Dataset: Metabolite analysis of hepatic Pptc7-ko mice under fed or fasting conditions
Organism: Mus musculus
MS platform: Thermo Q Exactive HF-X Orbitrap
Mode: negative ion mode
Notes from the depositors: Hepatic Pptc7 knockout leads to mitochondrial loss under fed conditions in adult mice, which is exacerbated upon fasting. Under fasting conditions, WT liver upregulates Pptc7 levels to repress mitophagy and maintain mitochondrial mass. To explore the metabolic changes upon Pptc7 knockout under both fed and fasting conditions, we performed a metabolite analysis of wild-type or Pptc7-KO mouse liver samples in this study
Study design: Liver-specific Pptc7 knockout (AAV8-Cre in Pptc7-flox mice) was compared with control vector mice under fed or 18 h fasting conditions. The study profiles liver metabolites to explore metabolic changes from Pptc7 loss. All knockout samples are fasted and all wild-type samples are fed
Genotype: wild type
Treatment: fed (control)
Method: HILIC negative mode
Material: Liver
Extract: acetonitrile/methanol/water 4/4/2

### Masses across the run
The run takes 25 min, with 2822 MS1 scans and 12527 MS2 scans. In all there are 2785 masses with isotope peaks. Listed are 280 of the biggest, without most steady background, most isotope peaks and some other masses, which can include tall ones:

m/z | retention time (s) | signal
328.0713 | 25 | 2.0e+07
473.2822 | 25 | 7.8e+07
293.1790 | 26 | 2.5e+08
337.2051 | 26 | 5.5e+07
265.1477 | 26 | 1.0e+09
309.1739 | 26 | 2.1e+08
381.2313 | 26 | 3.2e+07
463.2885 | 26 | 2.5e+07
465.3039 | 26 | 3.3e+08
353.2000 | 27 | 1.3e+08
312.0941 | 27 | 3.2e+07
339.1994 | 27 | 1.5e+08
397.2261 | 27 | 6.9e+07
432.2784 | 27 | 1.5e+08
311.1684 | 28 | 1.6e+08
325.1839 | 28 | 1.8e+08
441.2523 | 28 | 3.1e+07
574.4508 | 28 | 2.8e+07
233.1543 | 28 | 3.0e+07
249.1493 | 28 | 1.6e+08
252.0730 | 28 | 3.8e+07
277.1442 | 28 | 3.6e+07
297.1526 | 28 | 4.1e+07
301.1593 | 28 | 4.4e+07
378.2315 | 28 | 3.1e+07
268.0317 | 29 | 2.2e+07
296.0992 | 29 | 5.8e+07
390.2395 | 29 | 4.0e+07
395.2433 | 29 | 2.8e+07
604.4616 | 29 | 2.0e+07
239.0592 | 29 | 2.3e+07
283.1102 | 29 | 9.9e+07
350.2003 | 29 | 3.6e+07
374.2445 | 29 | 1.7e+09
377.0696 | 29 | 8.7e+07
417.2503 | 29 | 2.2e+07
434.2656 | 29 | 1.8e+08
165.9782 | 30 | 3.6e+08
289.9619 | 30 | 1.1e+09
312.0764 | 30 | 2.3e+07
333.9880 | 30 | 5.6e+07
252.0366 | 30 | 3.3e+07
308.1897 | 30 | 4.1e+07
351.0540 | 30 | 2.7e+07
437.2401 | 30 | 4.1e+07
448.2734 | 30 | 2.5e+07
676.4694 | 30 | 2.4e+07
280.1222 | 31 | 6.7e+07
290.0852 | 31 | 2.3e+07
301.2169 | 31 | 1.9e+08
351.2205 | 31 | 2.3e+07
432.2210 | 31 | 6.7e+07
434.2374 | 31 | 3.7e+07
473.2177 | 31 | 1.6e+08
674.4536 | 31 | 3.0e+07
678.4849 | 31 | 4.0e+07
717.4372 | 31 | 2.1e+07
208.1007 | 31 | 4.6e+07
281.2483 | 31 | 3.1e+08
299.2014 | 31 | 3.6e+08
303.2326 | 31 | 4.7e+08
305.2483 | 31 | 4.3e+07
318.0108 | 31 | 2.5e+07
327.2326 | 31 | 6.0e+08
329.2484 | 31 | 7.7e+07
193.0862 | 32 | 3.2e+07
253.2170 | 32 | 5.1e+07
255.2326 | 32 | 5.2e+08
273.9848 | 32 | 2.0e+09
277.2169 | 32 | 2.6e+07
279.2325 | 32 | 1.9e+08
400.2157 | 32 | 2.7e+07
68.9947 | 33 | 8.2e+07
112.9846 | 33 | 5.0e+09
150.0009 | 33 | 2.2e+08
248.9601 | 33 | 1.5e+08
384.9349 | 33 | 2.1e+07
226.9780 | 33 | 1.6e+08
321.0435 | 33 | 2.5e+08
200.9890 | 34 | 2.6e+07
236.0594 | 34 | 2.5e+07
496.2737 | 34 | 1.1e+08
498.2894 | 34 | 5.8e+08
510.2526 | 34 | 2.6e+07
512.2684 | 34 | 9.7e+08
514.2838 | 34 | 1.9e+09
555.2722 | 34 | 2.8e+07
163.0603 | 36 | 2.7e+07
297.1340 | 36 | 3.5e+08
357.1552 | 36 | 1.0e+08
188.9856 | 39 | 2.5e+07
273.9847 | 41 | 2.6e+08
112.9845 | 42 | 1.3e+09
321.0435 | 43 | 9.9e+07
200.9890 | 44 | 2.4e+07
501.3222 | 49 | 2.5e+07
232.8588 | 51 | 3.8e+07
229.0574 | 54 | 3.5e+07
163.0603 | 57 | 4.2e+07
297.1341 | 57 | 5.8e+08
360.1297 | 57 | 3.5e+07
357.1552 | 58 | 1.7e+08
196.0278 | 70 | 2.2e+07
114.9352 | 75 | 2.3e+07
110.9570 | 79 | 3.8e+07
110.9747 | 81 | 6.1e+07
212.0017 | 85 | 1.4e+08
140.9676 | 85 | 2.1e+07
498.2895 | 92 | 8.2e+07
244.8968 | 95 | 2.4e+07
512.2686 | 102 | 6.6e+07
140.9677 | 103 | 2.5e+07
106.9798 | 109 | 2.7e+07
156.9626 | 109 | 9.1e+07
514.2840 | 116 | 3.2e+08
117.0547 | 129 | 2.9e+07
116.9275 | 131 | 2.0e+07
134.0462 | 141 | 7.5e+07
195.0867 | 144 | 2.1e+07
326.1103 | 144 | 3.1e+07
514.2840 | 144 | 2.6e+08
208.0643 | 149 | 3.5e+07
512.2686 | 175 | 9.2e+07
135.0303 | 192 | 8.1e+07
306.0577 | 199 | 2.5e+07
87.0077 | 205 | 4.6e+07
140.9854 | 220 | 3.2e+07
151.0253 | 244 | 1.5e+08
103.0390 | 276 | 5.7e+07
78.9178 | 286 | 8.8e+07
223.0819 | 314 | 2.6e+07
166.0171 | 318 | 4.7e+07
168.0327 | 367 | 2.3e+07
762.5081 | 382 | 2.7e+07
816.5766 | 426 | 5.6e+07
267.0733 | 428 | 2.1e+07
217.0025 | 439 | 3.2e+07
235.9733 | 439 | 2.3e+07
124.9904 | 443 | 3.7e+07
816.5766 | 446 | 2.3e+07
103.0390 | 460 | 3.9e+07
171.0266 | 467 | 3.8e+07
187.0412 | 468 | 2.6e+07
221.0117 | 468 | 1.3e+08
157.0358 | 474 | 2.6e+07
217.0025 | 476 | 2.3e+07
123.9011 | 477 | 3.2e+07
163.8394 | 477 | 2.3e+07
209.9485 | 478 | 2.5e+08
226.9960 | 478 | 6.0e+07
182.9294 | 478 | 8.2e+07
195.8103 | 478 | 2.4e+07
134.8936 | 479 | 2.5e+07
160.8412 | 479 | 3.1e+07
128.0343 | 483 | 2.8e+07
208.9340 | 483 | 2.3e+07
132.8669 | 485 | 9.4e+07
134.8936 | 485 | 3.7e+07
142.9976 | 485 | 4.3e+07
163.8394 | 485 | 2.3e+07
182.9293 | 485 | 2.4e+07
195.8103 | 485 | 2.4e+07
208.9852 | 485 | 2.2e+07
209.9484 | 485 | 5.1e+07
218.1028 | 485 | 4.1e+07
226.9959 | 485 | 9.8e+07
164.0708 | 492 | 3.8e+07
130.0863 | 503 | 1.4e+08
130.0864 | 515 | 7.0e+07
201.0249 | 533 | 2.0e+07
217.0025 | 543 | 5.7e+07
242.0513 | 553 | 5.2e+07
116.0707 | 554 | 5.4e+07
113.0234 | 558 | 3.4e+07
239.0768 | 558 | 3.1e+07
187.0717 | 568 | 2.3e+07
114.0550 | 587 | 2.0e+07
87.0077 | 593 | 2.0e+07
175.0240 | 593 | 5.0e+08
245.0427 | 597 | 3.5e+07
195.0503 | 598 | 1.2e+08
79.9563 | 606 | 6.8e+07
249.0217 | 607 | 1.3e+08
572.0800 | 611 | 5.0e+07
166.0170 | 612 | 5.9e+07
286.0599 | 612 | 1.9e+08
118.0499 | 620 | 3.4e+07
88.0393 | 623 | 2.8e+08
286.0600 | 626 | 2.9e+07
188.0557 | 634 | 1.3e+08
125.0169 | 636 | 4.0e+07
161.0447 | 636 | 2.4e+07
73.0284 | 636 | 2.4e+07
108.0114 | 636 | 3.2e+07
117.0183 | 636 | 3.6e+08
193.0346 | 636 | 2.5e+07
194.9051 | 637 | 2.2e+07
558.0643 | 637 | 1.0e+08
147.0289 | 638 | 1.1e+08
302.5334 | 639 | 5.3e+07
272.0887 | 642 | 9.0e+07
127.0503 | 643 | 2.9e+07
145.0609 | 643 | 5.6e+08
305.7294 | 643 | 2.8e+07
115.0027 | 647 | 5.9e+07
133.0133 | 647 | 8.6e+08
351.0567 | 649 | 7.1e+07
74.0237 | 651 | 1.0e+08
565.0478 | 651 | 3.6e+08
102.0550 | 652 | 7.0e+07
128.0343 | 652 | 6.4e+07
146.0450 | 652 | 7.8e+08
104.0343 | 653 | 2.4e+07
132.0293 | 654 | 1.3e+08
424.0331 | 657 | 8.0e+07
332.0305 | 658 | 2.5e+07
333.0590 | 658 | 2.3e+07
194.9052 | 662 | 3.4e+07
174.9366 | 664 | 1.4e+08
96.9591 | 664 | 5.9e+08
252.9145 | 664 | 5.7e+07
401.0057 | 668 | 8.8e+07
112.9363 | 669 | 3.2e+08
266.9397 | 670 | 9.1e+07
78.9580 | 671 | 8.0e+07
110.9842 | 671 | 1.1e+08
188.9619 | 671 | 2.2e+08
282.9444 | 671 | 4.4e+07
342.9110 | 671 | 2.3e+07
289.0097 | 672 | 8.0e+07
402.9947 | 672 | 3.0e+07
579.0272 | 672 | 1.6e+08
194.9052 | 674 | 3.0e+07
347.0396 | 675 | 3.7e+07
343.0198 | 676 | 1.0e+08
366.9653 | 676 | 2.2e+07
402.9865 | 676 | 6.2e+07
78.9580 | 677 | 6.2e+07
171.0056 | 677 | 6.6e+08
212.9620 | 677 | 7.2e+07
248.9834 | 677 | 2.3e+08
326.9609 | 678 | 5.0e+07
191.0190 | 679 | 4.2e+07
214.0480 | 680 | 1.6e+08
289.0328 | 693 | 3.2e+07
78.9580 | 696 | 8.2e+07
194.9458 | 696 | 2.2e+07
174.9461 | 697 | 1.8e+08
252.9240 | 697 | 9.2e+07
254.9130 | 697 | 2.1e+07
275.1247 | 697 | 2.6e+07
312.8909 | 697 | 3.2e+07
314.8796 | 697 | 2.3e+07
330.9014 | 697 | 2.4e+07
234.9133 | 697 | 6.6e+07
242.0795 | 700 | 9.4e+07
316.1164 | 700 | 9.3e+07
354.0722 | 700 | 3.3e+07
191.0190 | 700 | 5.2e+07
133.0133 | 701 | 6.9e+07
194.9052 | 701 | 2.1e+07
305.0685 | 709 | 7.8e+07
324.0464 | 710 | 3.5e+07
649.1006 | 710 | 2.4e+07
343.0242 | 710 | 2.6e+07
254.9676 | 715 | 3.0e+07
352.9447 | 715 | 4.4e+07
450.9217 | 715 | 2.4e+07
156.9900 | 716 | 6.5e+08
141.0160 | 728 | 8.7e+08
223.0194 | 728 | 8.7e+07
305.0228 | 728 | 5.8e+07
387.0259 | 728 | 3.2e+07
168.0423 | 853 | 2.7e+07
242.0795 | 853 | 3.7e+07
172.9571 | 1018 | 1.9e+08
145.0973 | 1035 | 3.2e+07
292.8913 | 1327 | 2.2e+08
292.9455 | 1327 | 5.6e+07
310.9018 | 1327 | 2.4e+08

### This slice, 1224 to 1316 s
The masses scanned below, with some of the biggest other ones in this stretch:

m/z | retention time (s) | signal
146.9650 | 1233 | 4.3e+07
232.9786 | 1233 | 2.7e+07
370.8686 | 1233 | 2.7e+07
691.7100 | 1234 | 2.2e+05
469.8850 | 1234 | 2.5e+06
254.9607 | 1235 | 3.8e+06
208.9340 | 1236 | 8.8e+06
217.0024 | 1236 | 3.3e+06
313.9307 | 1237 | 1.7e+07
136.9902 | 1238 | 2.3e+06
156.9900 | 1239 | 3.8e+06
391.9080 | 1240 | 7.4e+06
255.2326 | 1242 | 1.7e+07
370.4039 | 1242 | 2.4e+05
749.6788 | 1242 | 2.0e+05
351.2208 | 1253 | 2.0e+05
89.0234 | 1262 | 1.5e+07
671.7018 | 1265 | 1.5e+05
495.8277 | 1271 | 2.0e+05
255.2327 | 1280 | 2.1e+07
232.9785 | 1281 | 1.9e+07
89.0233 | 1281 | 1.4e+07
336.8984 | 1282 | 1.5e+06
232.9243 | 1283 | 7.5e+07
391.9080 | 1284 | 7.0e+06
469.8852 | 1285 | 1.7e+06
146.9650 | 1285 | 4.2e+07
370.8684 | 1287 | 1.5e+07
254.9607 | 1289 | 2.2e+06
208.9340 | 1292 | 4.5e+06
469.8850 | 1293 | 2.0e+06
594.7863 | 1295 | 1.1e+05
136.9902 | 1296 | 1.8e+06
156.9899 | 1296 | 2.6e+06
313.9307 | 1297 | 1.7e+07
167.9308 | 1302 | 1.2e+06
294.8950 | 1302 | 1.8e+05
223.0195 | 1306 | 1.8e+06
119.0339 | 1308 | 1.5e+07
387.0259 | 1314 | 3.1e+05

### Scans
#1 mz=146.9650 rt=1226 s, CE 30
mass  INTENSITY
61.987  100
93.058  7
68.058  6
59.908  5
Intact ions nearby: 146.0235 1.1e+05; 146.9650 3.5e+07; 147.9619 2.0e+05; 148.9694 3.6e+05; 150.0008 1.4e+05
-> Reads as inorganic or metal-containing ion. Confidence 0.65.

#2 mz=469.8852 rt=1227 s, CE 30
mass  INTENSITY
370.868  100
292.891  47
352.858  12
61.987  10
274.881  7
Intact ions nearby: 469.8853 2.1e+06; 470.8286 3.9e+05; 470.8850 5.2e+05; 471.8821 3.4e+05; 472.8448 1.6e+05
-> Reads as inorganic or metal-containing ion. Confidence 0.80.

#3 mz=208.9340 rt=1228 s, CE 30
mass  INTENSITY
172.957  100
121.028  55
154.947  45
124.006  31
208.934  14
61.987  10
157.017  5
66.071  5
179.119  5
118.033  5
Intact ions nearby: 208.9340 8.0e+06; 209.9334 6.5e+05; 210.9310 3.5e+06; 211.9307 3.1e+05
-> Reads as metal adduct ion. Confidence 0.69.

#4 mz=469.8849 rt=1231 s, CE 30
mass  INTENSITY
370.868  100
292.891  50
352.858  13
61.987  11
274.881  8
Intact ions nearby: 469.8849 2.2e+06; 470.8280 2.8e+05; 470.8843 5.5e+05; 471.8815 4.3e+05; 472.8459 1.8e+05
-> Reads as inorganic or metal-containing ion. Confidence 0.80.

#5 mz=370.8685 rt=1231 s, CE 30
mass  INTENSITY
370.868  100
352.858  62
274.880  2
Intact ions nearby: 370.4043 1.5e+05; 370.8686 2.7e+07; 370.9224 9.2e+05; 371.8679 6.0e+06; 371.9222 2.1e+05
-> Reads as inorganic or metal-containing ion. Confidence 0.80.

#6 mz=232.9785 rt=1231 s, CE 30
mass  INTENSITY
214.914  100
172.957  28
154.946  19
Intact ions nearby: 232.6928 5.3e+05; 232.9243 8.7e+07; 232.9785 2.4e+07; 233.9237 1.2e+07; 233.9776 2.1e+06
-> Reads as inorganic or metal-containing ion. Confidence 0.80. The spectrum may be mixed.

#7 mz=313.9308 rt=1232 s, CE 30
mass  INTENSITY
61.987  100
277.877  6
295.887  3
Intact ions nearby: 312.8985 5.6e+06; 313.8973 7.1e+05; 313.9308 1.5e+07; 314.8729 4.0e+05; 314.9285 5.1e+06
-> Reads as inorganic or metal-containing ion. Confidence 0.80.

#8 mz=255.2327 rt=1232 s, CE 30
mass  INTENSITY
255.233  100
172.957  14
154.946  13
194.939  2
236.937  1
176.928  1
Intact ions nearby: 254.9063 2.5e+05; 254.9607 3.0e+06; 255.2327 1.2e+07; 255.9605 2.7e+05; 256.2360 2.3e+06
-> Tentative composition C16H31O2-.

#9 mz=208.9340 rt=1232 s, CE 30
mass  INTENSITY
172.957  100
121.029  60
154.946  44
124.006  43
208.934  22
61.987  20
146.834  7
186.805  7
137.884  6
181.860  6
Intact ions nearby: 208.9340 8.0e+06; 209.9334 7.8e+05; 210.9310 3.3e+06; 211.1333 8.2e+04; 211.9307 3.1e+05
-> Reads as metal adduct ion. Confidence 0.69.

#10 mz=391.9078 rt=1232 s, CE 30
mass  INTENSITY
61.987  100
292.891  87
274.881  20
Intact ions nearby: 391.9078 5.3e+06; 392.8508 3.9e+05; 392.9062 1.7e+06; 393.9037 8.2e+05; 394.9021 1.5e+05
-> Reads as inorganic or metal-containing ion. Confidence 0.80.

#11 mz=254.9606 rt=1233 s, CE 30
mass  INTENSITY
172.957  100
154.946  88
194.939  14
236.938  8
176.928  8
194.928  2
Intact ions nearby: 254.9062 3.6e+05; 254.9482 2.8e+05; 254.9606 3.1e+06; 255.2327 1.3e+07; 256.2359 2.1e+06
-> Reads as inorganic or metal-containing ion. Confidence 0.80. The spectrum may be mixed.

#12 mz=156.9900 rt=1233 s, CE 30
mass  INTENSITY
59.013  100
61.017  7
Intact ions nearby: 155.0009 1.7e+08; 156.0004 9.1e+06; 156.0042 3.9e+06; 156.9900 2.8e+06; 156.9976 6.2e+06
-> Precursor loses H3PO4 to 59.013. The spectrum may be mixed.

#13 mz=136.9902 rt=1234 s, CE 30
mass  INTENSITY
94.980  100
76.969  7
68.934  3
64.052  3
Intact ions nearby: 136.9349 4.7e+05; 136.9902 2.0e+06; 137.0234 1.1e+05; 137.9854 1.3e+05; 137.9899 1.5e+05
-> Tentative composition C3H5O4S-. Confidence 0.50.
Peaks: 76.969 CHO2S- (loss of C2H4O2); 94.980 CH3O3S- (loss of C2H2O)

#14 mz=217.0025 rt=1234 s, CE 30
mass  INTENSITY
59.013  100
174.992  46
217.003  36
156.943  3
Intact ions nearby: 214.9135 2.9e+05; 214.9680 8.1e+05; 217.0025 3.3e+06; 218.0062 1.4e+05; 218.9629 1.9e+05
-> Precursor loses C2H2O to 174.992. Ranked ion formulas (unconfirmed): C4H11O6P2-, score 0.83. The first would be C4H12O6P2 as [M-H]-. Assuming C4H11O6P2-: peaks explained: 174.992 C2H9O5P2-, 59.013 C2H3O2-.

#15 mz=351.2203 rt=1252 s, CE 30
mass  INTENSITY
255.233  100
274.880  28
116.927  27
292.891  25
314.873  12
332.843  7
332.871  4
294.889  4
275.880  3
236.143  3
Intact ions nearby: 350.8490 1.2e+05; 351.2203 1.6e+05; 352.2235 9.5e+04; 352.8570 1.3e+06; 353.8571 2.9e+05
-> No annotation.

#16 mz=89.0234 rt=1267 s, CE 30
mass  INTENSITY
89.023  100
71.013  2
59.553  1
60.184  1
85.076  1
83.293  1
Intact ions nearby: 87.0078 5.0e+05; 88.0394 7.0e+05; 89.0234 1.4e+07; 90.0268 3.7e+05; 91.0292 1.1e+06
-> Likely formula C3H6O3 ([M-H]-, ion C3H5O3-).

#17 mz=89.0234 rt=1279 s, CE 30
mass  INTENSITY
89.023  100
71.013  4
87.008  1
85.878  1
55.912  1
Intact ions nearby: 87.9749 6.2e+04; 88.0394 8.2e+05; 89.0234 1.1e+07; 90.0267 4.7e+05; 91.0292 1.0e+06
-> Likely formula C3H6O3 ([M-H]-, ion C3H5O3-). Confidence 0.94.
Peaks: 71.013 C3H3O2- (loss of H2O); 89.023 C3H5O3- (precursor)
Structure candidates for C3H6O3 [M-H]-, most likely first: 0.26 Lactic acid, CC(O)C(=O)O; 0.10 Dihydroxyacetone, O=C(CO)CO; 0.64 none of these

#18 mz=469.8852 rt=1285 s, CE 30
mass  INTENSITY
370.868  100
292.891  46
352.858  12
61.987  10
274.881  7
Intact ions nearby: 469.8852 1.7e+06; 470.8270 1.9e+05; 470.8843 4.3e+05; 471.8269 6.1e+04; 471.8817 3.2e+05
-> Reads as inorganic or metal-containing ion. Confidence 0.80.

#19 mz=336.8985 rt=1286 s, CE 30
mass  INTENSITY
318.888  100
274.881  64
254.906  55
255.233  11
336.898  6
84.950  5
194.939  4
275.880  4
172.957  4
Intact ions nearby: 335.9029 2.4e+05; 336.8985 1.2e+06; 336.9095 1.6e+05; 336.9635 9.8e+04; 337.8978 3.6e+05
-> Reads as inorganic or metal-containing ion. Confidence 0.80.

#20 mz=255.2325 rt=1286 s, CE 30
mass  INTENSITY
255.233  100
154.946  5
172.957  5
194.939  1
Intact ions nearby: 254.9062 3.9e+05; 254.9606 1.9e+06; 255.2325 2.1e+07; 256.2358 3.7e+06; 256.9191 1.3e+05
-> Tentative composition C16H31O2-.

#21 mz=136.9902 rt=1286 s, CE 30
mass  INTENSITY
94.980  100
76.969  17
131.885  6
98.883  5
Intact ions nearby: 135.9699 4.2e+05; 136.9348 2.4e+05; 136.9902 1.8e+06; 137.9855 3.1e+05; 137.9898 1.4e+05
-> Tentative composition C3H5O4S-. Confidence 0.65.
Peaks: 76.969 CHO2S- (loss of C2H4O2); 94.980 CH3O3S- (loss of C2H2O)

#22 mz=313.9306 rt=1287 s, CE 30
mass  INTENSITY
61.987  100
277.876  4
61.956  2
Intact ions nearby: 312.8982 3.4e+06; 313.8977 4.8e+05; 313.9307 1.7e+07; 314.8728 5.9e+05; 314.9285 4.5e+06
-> Reads as inorganic or metal-containing ion. Confidence 0.80.

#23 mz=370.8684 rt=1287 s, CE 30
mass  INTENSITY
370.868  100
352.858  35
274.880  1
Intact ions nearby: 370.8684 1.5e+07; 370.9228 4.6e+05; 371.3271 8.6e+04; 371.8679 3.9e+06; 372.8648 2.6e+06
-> Reads as inorganic or metal-containing ion. Confidence 0.80.

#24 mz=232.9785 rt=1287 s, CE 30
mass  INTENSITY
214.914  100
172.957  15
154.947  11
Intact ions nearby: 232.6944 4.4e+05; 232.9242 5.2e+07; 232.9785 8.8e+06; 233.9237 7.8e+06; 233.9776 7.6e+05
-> Reads as inorganic or metal-containing ion. Confidence 0.80. The spectrum may be mixed.

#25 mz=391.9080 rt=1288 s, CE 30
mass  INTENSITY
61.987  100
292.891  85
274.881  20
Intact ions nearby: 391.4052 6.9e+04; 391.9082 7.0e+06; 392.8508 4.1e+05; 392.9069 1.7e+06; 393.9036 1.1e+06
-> Reads as inorganic or metal-containing ion. Confidence 0.80.

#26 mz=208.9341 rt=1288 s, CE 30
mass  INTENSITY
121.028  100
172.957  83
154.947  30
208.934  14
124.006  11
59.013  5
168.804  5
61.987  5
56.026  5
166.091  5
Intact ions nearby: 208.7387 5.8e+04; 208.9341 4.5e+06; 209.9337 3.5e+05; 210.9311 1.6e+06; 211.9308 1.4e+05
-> Reads as metal adduct ion. Confidence 0.69.

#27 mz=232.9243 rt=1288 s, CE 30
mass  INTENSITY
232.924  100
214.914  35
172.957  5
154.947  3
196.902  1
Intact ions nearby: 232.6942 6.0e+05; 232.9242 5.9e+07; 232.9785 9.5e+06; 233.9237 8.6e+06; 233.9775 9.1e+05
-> Reads as inorganic or metal-containing ion. Confidence 0.80.

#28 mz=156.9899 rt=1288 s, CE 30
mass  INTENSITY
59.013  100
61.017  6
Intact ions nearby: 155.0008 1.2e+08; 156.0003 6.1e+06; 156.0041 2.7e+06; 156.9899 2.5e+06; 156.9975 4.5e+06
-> Precursor loses H3PO4 to 59.013. The spectrum may be mixed.

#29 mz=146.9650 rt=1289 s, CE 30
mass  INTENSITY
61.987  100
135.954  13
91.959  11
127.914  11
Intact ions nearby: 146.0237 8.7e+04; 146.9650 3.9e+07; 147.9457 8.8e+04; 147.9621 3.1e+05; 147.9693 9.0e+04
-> Reads as inorganic or metal-containing ion. Confidence 0.65.

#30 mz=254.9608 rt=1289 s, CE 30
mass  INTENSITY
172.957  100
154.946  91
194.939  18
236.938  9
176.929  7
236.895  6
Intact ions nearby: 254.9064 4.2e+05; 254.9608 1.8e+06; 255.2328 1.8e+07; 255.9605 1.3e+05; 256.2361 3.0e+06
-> Reads as inorganic or metal-containing ion. Confidence 0.80. The spectrum may be mixed.

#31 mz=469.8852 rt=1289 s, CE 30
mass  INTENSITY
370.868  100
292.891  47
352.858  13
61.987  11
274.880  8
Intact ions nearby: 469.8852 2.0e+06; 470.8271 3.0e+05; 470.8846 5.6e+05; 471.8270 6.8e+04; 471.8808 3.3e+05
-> Reads as inorganic or metal-containing ion. Confidence 0.80.

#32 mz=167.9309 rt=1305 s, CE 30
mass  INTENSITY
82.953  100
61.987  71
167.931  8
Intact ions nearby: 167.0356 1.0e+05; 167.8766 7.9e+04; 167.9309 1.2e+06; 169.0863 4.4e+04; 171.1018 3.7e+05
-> Reads as inorganic or metal-containing ion. Confidence 0.80.

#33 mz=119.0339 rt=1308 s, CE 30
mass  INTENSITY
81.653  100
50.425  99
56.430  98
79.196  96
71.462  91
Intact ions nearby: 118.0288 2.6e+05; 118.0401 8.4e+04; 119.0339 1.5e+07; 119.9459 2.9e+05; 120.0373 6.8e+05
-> Tentative composition C4H7O4-. This ion alone may not settle the call. Some main peaks are unassigned, so the spectrum may be mixed.

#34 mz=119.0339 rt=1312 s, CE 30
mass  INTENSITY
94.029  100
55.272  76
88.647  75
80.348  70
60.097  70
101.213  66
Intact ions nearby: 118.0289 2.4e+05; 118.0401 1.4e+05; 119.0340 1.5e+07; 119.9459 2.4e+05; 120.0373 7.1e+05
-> Tentative composition C4H7O4-. This ion alone may not settle the call. Some main peaks are unassigned, so the spectrum may be mixed.

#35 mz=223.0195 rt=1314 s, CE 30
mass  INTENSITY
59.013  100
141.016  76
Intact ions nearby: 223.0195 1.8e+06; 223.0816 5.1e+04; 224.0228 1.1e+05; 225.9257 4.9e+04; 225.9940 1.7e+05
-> Reads as salt cluster ion (C6H9O6Na2-). A better scan would help confirm this. Confidence 0.95.

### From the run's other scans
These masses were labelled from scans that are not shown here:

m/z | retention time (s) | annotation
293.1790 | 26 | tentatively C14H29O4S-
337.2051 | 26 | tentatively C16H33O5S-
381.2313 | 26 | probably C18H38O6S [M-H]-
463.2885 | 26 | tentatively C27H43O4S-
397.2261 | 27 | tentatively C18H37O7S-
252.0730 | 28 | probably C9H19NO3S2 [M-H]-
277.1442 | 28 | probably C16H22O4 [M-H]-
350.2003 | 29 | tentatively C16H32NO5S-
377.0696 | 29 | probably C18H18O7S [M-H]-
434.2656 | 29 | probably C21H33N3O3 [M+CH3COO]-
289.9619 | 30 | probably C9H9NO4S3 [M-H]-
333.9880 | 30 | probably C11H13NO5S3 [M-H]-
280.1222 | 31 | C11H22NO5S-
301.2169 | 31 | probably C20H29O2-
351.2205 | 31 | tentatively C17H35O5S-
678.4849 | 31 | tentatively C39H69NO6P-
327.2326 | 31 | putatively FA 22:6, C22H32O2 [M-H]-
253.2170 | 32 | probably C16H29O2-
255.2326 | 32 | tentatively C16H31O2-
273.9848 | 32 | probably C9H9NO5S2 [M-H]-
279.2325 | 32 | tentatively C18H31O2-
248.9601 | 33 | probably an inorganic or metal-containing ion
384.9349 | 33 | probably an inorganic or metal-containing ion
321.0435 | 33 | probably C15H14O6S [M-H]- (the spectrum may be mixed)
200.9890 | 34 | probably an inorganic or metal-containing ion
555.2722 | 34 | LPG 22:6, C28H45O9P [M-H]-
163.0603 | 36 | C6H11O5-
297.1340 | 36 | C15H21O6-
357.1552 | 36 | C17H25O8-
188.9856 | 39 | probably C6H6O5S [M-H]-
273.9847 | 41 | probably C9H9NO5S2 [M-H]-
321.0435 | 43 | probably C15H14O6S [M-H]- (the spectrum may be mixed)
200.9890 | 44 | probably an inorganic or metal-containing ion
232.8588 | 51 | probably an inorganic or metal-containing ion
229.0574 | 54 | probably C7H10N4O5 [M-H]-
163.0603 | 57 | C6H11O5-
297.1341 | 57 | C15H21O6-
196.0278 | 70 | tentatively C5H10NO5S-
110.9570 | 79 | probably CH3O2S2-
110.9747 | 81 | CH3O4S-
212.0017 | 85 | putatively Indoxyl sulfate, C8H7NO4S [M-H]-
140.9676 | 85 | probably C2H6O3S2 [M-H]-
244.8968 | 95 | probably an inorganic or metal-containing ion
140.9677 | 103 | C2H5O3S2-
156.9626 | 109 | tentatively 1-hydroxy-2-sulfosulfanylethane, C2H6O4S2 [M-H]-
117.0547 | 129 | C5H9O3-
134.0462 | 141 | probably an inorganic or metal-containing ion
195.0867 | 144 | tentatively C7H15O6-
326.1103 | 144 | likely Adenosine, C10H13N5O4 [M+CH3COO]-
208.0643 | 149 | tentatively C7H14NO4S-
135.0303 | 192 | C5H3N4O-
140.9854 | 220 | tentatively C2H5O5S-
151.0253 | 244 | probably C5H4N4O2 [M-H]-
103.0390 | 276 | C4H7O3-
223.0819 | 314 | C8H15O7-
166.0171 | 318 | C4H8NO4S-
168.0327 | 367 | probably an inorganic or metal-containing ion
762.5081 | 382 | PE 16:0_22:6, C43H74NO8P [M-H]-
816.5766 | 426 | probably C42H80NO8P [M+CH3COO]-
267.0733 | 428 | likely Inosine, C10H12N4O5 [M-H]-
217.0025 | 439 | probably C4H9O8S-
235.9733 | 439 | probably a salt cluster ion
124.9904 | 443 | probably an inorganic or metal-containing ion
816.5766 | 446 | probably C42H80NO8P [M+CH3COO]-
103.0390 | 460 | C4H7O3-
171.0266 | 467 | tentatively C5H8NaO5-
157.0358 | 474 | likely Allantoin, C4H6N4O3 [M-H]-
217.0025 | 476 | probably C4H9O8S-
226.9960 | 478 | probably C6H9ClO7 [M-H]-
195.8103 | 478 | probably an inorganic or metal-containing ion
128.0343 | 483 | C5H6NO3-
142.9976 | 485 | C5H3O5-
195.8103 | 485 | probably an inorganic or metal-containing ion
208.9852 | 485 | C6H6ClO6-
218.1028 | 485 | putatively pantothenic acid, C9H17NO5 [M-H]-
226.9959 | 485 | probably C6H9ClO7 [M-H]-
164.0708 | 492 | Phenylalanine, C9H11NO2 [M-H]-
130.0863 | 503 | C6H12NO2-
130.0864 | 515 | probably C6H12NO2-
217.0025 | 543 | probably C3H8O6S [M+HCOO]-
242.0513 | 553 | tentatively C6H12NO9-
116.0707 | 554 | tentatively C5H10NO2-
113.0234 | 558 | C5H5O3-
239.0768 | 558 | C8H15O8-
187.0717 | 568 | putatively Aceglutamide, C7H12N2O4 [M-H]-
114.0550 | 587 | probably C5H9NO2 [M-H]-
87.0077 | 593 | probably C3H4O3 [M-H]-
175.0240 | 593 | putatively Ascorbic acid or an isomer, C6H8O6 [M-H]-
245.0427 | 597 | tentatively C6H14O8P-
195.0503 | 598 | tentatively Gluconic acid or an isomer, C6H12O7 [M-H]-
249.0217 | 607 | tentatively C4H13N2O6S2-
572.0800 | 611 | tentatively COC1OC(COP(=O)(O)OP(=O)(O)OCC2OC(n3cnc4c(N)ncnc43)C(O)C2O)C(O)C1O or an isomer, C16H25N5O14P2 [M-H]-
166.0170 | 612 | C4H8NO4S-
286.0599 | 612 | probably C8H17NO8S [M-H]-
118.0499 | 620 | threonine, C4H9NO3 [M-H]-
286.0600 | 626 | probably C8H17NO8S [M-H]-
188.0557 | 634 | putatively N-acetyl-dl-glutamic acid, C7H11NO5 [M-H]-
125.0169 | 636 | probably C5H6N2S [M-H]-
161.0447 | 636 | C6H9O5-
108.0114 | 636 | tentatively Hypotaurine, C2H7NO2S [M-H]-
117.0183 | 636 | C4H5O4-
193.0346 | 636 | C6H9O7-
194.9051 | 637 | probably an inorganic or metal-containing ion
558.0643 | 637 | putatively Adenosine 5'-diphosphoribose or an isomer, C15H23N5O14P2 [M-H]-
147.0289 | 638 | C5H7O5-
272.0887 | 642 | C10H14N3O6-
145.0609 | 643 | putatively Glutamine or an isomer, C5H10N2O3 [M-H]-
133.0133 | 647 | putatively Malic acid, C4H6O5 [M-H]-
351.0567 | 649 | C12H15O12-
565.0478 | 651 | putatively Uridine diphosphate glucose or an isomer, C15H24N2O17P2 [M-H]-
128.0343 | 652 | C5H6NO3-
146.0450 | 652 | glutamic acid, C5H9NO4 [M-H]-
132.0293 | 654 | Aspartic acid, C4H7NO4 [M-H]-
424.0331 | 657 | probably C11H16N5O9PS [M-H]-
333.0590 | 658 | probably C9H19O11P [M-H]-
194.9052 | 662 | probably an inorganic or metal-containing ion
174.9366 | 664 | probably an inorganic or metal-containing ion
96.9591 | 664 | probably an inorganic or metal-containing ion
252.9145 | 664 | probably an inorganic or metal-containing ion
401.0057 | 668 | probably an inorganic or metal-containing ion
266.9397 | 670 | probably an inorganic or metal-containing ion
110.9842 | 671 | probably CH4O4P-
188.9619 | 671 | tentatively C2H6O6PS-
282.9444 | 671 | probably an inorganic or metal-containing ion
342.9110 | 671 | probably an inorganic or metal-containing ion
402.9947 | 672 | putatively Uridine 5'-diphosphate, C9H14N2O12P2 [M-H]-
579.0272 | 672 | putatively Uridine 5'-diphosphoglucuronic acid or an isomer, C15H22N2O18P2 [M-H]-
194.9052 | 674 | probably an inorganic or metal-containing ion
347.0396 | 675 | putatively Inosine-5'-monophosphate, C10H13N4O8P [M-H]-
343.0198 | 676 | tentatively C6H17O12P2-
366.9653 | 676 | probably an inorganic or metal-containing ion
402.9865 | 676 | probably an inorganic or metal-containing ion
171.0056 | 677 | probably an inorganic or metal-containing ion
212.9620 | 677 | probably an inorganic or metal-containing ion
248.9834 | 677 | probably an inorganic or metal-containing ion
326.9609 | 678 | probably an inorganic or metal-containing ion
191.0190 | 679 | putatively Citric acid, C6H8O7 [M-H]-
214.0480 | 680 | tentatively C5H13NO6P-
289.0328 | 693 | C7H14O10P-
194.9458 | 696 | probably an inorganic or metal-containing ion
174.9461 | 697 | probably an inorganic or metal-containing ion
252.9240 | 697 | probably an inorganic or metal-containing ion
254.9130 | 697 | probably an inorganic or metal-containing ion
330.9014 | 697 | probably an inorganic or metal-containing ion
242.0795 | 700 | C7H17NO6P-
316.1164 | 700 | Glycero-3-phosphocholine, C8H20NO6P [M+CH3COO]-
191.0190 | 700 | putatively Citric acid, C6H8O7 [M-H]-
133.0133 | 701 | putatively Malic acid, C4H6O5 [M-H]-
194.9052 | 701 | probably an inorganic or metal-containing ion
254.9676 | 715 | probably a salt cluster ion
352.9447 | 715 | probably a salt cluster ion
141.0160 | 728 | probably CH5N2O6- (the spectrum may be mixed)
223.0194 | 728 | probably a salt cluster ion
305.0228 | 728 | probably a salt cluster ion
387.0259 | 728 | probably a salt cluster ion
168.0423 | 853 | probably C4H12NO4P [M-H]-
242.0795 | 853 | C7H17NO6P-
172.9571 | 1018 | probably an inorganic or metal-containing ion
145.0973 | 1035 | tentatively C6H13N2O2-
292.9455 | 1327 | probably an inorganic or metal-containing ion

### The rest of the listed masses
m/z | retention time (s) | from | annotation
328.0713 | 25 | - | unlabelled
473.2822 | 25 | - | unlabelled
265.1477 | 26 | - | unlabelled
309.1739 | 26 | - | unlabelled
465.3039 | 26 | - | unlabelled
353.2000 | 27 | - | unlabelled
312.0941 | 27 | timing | probably [M+CH3COO]- of the molecule that gives 252.0730 (C9H19NO3S2)
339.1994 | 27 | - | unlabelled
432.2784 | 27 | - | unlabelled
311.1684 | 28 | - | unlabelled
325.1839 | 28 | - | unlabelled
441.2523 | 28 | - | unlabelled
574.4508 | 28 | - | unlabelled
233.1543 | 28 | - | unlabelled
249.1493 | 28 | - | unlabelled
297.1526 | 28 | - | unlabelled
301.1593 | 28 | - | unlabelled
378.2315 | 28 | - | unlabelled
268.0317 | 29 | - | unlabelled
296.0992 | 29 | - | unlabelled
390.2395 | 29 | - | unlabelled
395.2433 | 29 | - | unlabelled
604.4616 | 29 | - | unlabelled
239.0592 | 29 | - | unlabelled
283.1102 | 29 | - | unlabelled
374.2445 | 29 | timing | probably [M-H]- of the molecule that gives 434.2656 (C21H33N3O3)
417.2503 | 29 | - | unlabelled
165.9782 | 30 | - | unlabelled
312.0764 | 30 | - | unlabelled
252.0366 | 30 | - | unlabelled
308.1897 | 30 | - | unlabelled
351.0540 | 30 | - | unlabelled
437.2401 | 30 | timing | probably [M+NO3]- of the molecule that gives 434.2656 (C21H33N3O3)
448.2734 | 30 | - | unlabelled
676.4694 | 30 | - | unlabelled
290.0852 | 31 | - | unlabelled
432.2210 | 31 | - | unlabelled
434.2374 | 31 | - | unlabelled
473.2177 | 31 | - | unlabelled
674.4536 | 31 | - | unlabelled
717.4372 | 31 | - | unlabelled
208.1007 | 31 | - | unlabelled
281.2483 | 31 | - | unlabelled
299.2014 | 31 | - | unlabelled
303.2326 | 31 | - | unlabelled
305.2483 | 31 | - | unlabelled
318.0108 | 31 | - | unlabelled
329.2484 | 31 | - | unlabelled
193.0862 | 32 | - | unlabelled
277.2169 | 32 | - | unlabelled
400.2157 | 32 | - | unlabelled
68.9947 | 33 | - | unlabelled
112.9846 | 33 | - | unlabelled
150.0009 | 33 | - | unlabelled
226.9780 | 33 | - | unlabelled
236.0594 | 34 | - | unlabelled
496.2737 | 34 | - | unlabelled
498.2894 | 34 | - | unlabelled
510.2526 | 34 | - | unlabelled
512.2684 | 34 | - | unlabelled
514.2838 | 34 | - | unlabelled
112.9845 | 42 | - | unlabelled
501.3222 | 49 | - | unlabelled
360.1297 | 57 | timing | probably [M+NO3]- of the molecule that gives 297.1341 (C15H22O6)
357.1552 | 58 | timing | probably [M+CH3COO]- of the molecule that gives 297.1341 (C15H22O6)
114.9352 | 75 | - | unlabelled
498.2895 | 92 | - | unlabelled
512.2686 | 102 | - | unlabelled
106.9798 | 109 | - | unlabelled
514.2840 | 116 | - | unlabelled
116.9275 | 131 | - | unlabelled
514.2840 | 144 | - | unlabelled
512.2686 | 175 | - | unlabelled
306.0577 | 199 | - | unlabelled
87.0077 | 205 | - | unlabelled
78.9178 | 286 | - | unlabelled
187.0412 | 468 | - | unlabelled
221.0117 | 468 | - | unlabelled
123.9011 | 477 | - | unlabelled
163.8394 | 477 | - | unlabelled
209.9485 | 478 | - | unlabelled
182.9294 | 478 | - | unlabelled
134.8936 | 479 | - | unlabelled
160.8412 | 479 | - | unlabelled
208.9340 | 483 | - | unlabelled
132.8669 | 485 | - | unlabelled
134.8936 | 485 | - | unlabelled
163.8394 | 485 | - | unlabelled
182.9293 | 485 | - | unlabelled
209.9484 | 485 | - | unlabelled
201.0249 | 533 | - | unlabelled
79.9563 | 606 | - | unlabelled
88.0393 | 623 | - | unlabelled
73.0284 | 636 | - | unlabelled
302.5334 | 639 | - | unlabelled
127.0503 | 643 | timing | probably [M-H-H2O]- of the molecule that gives 145.0609 (putatively Glutamine or an isomer)
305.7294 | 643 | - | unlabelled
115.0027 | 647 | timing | probably [M-H-H2O]- of the molecule that gives 133.0133 (putatively Malic acid)
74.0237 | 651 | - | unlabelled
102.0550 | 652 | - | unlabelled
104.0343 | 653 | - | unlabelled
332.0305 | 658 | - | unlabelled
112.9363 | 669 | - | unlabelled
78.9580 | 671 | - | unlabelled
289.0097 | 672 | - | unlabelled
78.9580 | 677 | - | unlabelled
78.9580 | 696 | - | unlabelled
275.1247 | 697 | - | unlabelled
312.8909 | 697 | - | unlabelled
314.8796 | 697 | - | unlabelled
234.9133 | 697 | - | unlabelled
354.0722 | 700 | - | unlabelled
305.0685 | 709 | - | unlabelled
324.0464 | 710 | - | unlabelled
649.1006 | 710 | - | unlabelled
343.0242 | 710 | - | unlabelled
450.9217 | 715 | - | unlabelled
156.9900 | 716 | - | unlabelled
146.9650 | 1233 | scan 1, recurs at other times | probably an inorganic or metal-containing ion (perhaps background, or a peak's tail)
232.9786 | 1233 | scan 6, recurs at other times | probably an inorganic or metal-containing ion (perhaps background, or a peak's tail)
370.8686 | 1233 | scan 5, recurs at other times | probably an inorganic or metal-containing ion (perhaps background, or a peak's tail)
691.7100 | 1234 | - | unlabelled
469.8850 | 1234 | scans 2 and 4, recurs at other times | probably an inorganic or metal-containing ion (perhaps background, or a peak's tail)
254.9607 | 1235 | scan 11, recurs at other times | probably an inorganic or metal-containing ion (perhaps background, or a peak's tail)
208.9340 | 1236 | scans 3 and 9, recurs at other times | probably a metal adduct ion (perhaps background, or a peak's tail)
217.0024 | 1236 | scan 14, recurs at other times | unlabelled (perhaps background, or a peak's tail)
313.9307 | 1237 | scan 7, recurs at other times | probably an inorganic or metal-containing ion (perhaps background, or a peak's tail)
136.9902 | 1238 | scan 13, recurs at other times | tentatively C3H5O4S- (perhaps background, or a peak's tail)
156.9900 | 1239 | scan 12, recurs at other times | unlabelled (perhaps background, or a peak's tail)
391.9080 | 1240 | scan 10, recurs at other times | probably an inorganic or metal-containing ion (perhaps background, or a peak's tail)
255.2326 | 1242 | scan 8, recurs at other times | tentatively C16H31O2- (perhaps background, or a peak's tail)
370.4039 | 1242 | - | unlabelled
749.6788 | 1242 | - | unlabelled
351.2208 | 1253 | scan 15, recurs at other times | unlabelled (perhaps background, or a peak's tail)
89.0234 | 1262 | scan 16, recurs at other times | probably C3H6O3 [M-H]- (perhaps background, or a peak's tail)
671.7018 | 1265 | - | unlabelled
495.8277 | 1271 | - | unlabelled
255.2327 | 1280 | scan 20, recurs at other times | tentatively C16H31O2- (perhaps background, or a peak's tail)
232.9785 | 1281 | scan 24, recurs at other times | probably an inorganic or metal-containing ion (perhaps background, or a peak's tail)
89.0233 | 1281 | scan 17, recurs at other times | probably C3H6O3 [M-H]- (perhaps background, or a peak's tail)
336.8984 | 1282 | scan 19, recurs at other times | probably an inorganic or metal-containing ion (perhaps background, or a peak's tail)
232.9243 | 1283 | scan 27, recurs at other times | probably an inorganic or metal-containing ion (perhaps background, or a peak's tail)
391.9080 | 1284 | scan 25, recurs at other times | probably an inorganic or metal-containing ion (perhaps background, or a peak's tail)
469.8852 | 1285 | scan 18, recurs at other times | probably an inorganic or metal-containing ion (perhaps background, or a peak's tail)
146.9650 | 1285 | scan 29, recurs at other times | probably an inorganic or metal-containing ion (perhaps background, or a peak's tail)
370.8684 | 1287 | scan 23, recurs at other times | probably an inorganic or metal-containing ion (perhaps background, or a peak's tail)
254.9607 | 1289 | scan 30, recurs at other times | probably an inorganic or metal-containing ion (perhaps background, or a peak's tail)
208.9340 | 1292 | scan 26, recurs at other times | probably a metal adduct ion (perhaps background, or a peak's tail)
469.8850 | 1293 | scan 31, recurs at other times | probably an inorganic or metal-containing ion (perhaps background, or a peak's tail)
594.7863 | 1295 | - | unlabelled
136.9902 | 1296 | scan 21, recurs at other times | tentatively C3H5O4S- (perhaps background, or a peak's tail)
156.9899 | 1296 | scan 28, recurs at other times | unlabelled (perhaps background, or a peak's tail)
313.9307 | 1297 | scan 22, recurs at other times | probably an inorganic or metal-containing ion (perhaps background, or a peak's tail)
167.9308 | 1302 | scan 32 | probably an inorganic or metal-containing ion
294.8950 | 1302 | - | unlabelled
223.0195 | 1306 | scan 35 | probably a salt cluster ion
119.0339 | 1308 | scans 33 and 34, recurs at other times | tentatively C4H7O4- (the spectrum may be mixed) (perhaps background, or a peak's tail)
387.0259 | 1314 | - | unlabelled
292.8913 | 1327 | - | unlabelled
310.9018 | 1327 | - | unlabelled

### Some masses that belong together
- At 28 s, 2 masses probably come from one molecule, C9H19NO3S2: 252.0730 [M-H]- and 312.0941 [M+CH3COO]-.
- At 29 s, 3 masses probably come from one molecule, C21H33N3O3: 434.2656 [M+CH3COO]-, 374.2445 [M-H]- and 437.2401 [M+NO3]-.
- At 57 s, 3 masses probably come from one molecule, C15H22O6: 297.1341 [M-H]-, 357.1552 [M+CH3COO]- and 360.1297 [M+NO3]-.
- At 643 s, 2 masses probably come from one molecule, putatively Glutamine or an isomer (C5H10N2O3): 145.0609 [M-H]- and 127.0503 [M-H-H2O]-.
- At 647 s, 2 masses probably come from one molecule, putatively Malic acid (C4H6O5): 133.0133 [M-H]- and 115.0027 [M-H-H2O]-.